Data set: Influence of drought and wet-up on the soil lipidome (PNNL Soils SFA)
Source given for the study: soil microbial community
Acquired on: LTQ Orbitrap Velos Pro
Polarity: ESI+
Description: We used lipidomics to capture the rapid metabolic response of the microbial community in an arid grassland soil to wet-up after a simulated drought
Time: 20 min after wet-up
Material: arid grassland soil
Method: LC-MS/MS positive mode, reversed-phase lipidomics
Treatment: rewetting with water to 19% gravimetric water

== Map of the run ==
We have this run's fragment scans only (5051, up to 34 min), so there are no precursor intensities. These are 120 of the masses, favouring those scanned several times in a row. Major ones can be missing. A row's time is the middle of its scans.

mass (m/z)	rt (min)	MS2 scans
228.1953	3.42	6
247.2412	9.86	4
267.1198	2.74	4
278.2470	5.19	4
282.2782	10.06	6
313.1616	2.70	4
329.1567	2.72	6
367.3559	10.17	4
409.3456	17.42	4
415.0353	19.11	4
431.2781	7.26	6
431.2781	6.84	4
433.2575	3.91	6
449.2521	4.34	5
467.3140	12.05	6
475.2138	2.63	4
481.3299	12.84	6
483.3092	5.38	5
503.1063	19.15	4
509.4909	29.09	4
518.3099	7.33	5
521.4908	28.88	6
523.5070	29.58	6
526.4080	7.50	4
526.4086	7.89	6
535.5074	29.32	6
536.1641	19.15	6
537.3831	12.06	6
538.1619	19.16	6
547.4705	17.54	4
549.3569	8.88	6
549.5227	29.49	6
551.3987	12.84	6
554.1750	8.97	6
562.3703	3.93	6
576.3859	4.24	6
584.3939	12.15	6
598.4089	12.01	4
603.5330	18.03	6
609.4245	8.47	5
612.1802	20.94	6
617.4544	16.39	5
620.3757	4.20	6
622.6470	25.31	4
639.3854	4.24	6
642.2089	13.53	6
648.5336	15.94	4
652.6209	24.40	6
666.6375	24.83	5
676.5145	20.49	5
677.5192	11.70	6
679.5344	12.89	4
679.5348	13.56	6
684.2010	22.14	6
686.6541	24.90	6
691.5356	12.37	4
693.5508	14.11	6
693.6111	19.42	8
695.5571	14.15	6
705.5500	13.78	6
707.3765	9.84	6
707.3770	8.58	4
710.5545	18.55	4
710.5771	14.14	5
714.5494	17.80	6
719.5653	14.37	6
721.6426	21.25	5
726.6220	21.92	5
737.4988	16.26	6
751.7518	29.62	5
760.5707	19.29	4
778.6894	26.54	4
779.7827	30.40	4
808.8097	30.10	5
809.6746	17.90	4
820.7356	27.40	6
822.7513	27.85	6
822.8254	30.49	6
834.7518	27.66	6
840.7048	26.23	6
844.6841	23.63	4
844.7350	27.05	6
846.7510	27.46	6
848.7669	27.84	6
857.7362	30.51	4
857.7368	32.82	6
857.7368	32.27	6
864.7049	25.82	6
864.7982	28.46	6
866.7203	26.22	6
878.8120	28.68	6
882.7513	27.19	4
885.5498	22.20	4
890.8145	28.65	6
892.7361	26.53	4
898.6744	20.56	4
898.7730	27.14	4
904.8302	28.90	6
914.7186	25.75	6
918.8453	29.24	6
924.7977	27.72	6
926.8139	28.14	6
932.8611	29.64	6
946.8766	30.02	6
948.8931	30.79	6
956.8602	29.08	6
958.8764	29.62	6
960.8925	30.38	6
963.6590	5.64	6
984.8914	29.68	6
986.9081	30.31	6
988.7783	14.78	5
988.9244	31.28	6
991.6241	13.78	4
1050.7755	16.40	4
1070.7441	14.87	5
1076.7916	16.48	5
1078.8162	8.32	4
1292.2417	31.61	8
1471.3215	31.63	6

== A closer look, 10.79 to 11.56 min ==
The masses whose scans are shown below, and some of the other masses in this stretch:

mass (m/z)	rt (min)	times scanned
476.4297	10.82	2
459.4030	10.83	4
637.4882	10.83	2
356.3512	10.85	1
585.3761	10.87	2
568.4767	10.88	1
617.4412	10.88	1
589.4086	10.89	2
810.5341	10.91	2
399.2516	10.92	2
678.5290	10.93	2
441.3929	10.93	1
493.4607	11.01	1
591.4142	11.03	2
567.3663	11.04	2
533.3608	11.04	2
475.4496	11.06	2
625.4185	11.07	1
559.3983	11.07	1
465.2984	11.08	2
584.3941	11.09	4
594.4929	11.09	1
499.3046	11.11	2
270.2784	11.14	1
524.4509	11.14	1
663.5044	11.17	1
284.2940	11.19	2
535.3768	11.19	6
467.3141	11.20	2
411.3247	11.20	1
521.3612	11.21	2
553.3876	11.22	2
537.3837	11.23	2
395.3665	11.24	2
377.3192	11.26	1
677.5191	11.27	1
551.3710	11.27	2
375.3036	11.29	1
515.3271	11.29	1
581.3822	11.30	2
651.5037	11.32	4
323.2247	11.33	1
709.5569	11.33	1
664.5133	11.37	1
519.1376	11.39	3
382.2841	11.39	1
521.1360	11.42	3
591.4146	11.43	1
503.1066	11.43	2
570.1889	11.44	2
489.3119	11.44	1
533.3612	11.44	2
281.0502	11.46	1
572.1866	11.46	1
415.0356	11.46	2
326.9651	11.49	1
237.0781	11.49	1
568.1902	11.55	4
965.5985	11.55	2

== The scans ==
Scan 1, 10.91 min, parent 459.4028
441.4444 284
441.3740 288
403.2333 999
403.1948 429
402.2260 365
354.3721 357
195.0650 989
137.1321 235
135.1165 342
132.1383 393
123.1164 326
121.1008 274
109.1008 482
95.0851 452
Best ion formula, uncertain: C27H55O5+. A better scan would help confirm this.

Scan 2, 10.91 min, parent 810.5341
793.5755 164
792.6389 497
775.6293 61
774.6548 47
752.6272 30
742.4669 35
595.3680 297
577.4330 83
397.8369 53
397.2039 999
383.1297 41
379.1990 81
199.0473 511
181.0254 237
The ion is C44H76NO12+. A better scan would help confirm this. Estimated probability 0.98.
Peak formulas, by exact mass: 595.3680 C29H55O12+ | 397.2039 C17H33O10+ | 199.0473 C8H9NO5+•

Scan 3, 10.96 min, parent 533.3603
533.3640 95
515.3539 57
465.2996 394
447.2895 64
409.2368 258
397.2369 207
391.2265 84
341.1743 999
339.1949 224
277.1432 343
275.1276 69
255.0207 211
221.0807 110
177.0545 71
Best ion formula, uncertain: C35H49O4+. Estimated probability 0.87.
Peak formulas, by exact mass: 533.3640 C35H49O4+ precursor | 465.2996 C30H41O4+ (loss of C5H8) | 447.2895 C30H39O3+ (loss of C5H10O) | 409.2368 C26H33O4+ | 397.2369 C25H33O4+ | 391.2265 C26H31O3+ | 341.1743 C21H25O4+ | 339.1949 C22H27O3+ | 277.1432 C16H21O4+ | 275.1276 C16H19O4+ | 221.0807 C12H13O4+ | 177.0545 C10H9O3+

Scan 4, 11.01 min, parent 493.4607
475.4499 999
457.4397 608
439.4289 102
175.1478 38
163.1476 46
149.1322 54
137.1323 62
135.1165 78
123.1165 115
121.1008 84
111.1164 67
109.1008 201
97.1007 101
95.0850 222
Best ion formula, uncertain: C32H61O3+. Estimated probability 0.89. Class: Fatty Acyls.
Peak formulas, by exact mass: 475.4499 C32H59O2+ (loss of H2O) | 457.4397 C32H57O+ (loss of 2 H2O) | 439.4289 C32H55+ (loss of 3 H2O) | 163.1476 C12H19+ | 149.1322 C11H17+ | 137.1323 C10H17+ | 135.1165 C10H15+ | 123.1165 C9H15+ | 121.1008 C9H13+ | 111.1164 C8H15+ | 109.1008 C8H13+ | 97.1007 C7H13+ | 95.0850 C7H11+

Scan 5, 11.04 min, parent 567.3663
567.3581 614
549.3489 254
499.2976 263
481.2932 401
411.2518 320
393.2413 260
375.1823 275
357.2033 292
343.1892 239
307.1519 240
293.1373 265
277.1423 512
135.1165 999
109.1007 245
Candidate ion formulas, none certain: C35H51O6+ 0.65. If C35H51O6+: fragments: 481.2932 C30H41O5+, 411.2518 C26H35O4+, 393.2413 C26H33O3+, 343.1892 C21H27O4+, 307.1519 C17H23O5+, 293.1373 C16H21O5+, 277.1423 C16H21O4+, 135.1165 C10H15+, 109.1007 C8H13+. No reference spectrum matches.

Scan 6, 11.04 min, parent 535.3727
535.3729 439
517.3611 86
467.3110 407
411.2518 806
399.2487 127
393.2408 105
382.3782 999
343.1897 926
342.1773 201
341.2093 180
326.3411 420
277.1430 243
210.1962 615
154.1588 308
Neutral losses: C5H8 to 467.3110. By mass alone: 154.1588 C10H20N+. No formula scored well. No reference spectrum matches.

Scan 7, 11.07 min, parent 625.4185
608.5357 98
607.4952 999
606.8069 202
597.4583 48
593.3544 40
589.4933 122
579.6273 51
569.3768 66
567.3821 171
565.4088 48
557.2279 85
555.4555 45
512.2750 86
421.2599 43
Best ion formula, uncertain: C37H57N2O6+. A better scan would help confirm this. Some main peaks are unassigned, so the spectrum may be mixed.

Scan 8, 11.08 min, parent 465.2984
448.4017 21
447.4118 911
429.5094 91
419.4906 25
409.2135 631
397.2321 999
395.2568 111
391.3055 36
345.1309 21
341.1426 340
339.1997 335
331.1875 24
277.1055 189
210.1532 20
Best ion formula, uncertain: C30H41O4+. A better scan would help confirm this. Some main peaks are unassigned, so the spectrum may be mixed.

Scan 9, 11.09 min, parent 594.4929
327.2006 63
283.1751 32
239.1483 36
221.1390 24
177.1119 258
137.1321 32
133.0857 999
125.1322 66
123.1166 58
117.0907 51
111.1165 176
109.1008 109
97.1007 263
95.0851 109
[M+NH4]+ of C32H64O8; a weak lead is CCCCCCCCC=CCCCCCCCCOCCOCCOCCOCCOCCOCCOCCO or something close to it. Estimated probability 0.58.
Peak formulas, by exact mass: 327.2006 C14H31O8+ | 125.1322 C9H17+ | 123.1166 C9H15+ | 117.0907 C6H13O2+ | 111.1165 C8H15+ | 109.1008 C8H13+ | 97.1007 C7H13+ | 95.0851 C7H11+

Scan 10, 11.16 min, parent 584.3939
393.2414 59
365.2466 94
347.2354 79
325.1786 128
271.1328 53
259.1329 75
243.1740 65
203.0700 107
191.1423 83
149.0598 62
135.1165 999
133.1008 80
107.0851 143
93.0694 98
Candidate ion formulas, none certain: C35H54NO6+ 0.53. If C35H54NO6+: assigned product ions: 393.2414 C26H33O3+, 365.2466 C25H33O2+, 347.2354 C25H31O+, 325.1786 C21H25O3+, 271.1328 C17H19O3+, 259.1329 C16H19O3+, 243.1740 C17H23O+, 203.0700 C12H11O3+, 191.1423 C13H19O+, 149.0598 C9H9O2+, 135.1165 C10H15+, 133.1008 C10H13+, 107.0851 C8H11+, 93.0694 C7H9+. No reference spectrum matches.

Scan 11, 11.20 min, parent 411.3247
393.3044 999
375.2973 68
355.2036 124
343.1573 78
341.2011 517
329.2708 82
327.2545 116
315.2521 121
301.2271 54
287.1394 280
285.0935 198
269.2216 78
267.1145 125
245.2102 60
Best ion formula, uncertain: C28H43O2+. A better scan would help confirm this. Some main peaks are unassigned, so the spectrum may be mixed.

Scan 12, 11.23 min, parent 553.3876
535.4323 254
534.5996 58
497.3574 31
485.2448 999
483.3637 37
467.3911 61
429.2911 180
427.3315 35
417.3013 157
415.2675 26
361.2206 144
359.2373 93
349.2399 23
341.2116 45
The ion is C35H53O5+. A better scan would help confirm this. Some main peaks are unassigned, so the spectrum may be mixed.

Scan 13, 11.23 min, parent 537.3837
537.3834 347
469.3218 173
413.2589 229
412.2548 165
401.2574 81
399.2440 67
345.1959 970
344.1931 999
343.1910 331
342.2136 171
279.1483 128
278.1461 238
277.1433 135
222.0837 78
Best ion formula, uncertain: C35H51O4+. The selected precursor is its M+2 isotope peak.

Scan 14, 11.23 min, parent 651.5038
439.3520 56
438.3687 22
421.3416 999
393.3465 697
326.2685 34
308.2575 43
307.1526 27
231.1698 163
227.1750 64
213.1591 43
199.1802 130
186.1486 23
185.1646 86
Best ion formula, uncertain: C36H67N4O6+. Estimated probability 0.64.
Peak formulas, by exact mass: 439.3520 C25H47N2O4+ | 421.3416 C25H45N2O3+ | 393.3465 C24H45N2O2+ | 308.2575 C19H34NO2+ | 231.1698 C11H23N2O3+ | 227.1750 C12H23N2O2+ | 213.1591 C11H21N2O2+ | 199.1802 C11H23N2O+ | 185.1646 C10H21N2O+

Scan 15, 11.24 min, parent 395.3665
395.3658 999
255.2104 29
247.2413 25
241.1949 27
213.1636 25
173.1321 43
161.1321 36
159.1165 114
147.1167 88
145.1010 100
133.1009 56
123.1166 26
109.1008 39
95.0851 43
Best ion formula, uncertain: C29H47+. Estimated probability 0.88.
Candidates, with the chance of each: 0.19 Ikshusterol, CCC(CCC(C)C1CCC2C3C(O)C=C4CC(O)CCC4(C)C3CCC12C)C(C)C as [M+H-2H2O]+ | 0.04 Stigmast-4-ene-3,6-diol, CCC(CCC(C)C1CCC2C3CC(O)C4=CC(O)CCC4(C)C3CCC12C)C(C)C as [M+H-2H2O]+ | 0.04 CCC(CCC(C)C1CCC2C3C=CC4=CC=CCC4(C)C3CCC12C)C(C)C as [M+H]+ | 0.73 something else
Peak formulas, by exact mass: 395.3658 C29H47+ precursor | 255.2104 C19H27+ | 247.2413 C18H31+ | 241.1949 C18H25+ | 213.1636 C16H21+ | 173.1321 C13H17+ | 161.1321 C12H17+ | 159.1165 C12H15+ | 147.1167 C11H15+ | 145.1010 C11H13+ | 133.1009 C10H13+ | 123.1166 C9H15+ | 109.1008 C8H13+ | 95.0851 C7H11+

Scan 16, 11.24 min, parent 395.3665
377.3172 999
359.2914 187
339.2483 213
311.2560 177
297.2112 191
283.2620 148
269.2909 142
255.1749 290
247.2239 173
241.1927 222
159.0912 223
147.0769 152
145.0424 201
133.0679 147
Best ion formula, uncertain: C29H47+. A better scan would help confirm this. Some main peaks are unassigned, so the spectrum may be mixed.

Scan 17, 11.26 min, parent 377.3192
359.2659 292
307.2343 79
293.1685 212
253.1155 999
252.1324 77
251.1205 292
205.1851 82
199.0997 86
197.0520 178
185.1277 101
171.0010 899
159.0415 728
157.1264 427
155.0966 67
The ion is C28H41+. A better scan would help confirm this. Some main peaks are unassigned, so the spectrum may be mixed.

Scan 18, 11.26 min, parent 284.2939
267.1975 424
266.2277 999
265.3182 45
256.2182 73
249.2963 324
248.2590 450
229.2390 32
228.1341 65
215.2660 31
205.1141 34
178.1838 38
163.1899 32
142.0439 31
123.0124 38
Best ion formula, uncertain: C18H38NO+. Some main peaks are unassigned, so the spectrum may be mixed.

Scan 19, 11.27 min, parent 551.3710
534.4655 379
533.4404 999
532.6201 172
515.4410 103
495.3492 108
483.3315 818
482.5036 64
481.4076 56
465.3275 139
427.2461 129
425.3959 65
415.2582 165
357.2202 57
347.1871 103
The ion is C35H51O5+. A better scan would help confirm this. Some main peaks are unassigned, so the spectrum may be mixed.

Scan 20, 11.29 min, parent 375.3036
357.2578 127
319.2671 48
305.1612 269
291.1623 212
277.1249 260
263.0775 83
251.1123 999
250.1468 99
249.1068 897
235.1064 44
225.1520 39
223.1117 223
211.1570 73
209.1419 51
The ion is C28H39+. A better scan would help confirm this. Some main peaks are unassigned, so the spectrum may be mixed.

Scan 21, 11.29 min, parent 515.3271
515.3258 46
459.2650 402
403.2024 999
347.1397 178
Ion C31H48O4P+, likely [M+H]+ of C31H47O4P; structure open. Estimated probability 0.85.
Peak formulas, by exact mass: 515.3258 C31H48O4P+ precursor | 459.2650 C27H40O4P+ (loss of C4H8) | 403.2024 C23H32O4P+ | 347.1397 C19H24O4P+

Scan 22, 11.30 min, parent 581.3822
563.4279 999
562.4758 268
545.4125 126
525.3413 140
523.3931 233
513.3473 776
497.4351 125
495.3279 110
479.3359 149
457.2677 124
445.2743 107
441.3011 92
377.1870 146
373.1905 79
Best ion formula, uncertain: C36H53O6+. A better scan would help confirm this. Some main peaks are unassigned, so the spectrum may be mixed.

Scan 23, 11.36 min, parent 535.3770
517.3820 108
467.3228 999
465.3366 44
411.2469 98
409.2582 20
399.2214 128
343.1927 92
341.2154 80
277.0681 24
Best ion formula, uncertain: C35H51O4+. A better scan would help confirm this. Some main peaks are unassigned, so the spectrum may be mixed.

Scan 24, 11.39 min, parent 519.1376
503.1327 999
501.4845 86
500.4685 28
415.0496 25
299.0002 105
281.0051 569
Reads as siloxane background ion. A better scan would help confirm this. Estimated probability 0.93.

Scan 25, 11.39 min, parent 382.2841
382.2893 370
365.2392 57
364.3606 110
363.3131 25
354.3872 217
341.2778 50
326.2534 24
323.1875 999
Best ion formula, uncertain: C24H36N3O+. A better scan would help confirm this. Some main peaks are unassigned, so the spectrum may be mixed.

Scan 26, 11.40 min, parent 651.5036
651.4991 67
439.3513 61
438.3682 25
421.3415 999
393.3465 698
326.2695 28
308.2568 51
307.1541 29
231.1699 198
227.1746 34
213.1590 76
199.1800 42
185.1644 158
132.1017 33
Best ion formula, uncertain: C36H67N4O6+. Estimated probability 0.64.
Peak formulas, by exact mass: 651.4991 C36H67N4O6+ precursor | 439.3513 C25H47N2O4+ | 421.3415 C25H45N2O3+ | 393.3465 C24H45N2O2+ | 308.2568 C19H34NO2+ | 231.1699 C11H23N2O3+ | 213.1590 C11H21N2O2+ | 199.1800 C11H23N2O+ | 185.1644 C10H21N2O+

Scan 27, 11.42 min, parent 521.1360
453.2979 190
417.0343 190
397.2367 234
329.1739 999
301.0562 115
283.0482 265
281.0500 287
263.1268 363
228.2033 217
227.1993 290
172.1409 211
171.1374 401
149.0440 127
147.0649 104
By mass alone: 171.1374 C10H19O2+, 149.0440 C5H9O5+, 147.0649 C6H11O4+. No formula scored well. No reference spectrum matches.

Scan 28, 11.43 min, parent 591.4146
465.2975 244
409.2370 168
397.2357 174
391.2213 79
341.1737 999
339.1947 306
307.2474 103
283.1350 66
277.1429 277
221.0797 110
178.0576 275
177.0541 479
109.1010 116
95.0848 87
By mass alone: 109.1010 C8H13+, 95.0848 C7H11+. No formula scored well. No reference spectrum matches.

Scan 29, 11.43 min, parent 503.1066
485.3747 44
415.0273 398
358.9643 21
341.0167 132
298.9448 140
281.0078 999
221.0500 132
Reads as siloxane background ion. A better scan would help confirm this. Estimated probability 0.93.

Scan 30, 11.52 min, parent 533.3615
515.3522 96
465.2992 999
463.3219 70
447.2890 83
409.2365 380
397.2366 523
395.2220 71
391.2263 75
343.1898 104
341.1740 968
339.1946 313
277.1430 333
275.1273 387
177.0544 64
Best ion formula, uncertain: C35H49O4+. Estimated probability 0.87.
Peak formulas, by exact mass: 515.3522 C35H47O3+ (loss of H2O) | 465.2992 C30H41O4+ (loss of C5H8) | 447.2890 C30H39O3+ (loss of C5H10O) | 409.2365 C26H33O4+ | 397.2366 C25H33O4+ | 395.2220 C25H31O4+ | 391.2263 C26H31O3+ | 343.1898 C21H27O4+ | 341.1740 C21H25O4+ | 339.1946 C22H27O3+ | 277.1430 C16H21O4+ | 275.1273 C16H19O4+ | 177.0544 C10H9O3+

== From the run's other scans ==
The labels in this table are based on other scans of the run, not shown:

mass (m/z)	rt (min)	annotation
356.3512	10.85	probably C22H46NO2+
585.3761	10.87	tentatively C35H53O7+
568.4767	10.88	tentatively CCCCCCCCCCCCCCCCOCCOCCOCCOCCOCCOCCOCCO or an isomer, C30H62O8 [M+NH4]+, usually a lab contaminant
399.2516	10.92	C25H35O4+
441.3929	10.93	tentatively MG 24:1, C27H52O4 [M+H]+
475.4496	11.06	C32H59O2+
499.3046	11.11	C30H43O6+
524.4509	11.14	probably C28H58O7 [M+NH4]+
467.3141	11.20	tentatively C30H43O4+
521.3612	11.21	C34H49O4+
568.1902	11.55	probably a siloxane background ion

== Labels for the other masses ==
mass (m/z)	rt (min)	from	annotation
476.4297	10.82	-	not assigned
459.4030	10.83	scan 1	tentatively C27H55O5+
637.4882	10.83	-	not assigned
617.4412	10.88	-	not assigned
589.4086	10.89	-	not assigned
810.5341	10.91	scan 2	probably C44H76NO12+
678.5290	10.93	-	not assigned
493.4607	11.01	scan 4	tentatively C32H61O3+
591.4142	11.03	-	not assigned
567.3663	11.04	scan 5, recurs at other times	not assigned (perhaps background, or a peak's tail)
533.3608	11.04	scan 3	tentatively C35H49O4+
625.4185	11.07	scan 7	tentatively C37H57N2O6+ (the spectrum may be mixed)
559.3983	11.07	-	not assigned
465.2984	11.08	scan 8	tentatively C30H41O4+ (the spectrum may be mixed)
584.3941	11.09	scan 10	not assigned
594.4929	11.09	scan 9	tentatively CCCCCCCCC=CCCCCCCCCOCCOCCOCCOCCOCCOCCOCCO or an isomer, C32H64O8 [M+NH4]+, usually a lab contaminant
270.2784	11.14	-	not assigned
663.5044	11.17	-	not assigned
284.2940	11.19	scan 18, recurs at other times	tentatively C18H38NO+ (the spectrum may be mixed) (perhaps background, or a peak's tail)
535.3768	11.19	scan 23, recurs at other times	tentatively C35H51O4+ (the spectrum may be mixed) (perhaps background, or a peak's tail)
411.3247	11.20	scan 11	tentatively C28H43O2+ (the spectrum may be mixed)
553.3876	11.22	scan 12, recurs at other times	probably C35H53O5+ (the spectrum may be mixed) (perhaps background, or a peak's tail)
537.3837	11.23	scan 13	perhaps an isotope peak of C35H51O4+
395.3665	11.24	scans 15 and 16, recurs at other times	tentatively C29H47+ (perhaps background, or a peak's tail)
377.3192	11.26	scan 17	probably C28H41+ (the spectrum may be mixed)
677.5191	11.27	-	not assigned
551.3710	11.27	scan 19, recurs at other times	probably C35H51O5+ (the spectrum may be mixed) (perhaps background, or a peak's tail)
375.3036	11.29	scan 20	probably C28H39+ (the spectrum may be mixed)
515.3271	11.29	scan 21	probably C31H47O4P [M+H]+
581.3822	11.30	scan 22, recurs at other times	tentatively C36H53O6+ (the spectrum may be mixed) (perhaps background, or a peak's tail)
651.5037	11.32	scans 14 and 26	tentatively C36H67N4O6+
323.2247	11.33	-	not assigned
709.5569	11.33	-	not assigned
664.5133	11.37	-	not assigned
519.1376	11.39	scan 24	probably a siloxane background ion
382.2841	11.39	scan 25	tentatively C24H36N3O+ (the spectrum may be mixed)
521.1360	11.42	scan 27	not assigned
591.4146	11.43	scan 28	not assigned
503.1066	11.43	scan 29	probably a siloxane background ion
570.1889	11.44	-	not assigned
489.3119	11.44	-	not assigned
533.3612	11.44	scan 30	tentatively C35H49O4+
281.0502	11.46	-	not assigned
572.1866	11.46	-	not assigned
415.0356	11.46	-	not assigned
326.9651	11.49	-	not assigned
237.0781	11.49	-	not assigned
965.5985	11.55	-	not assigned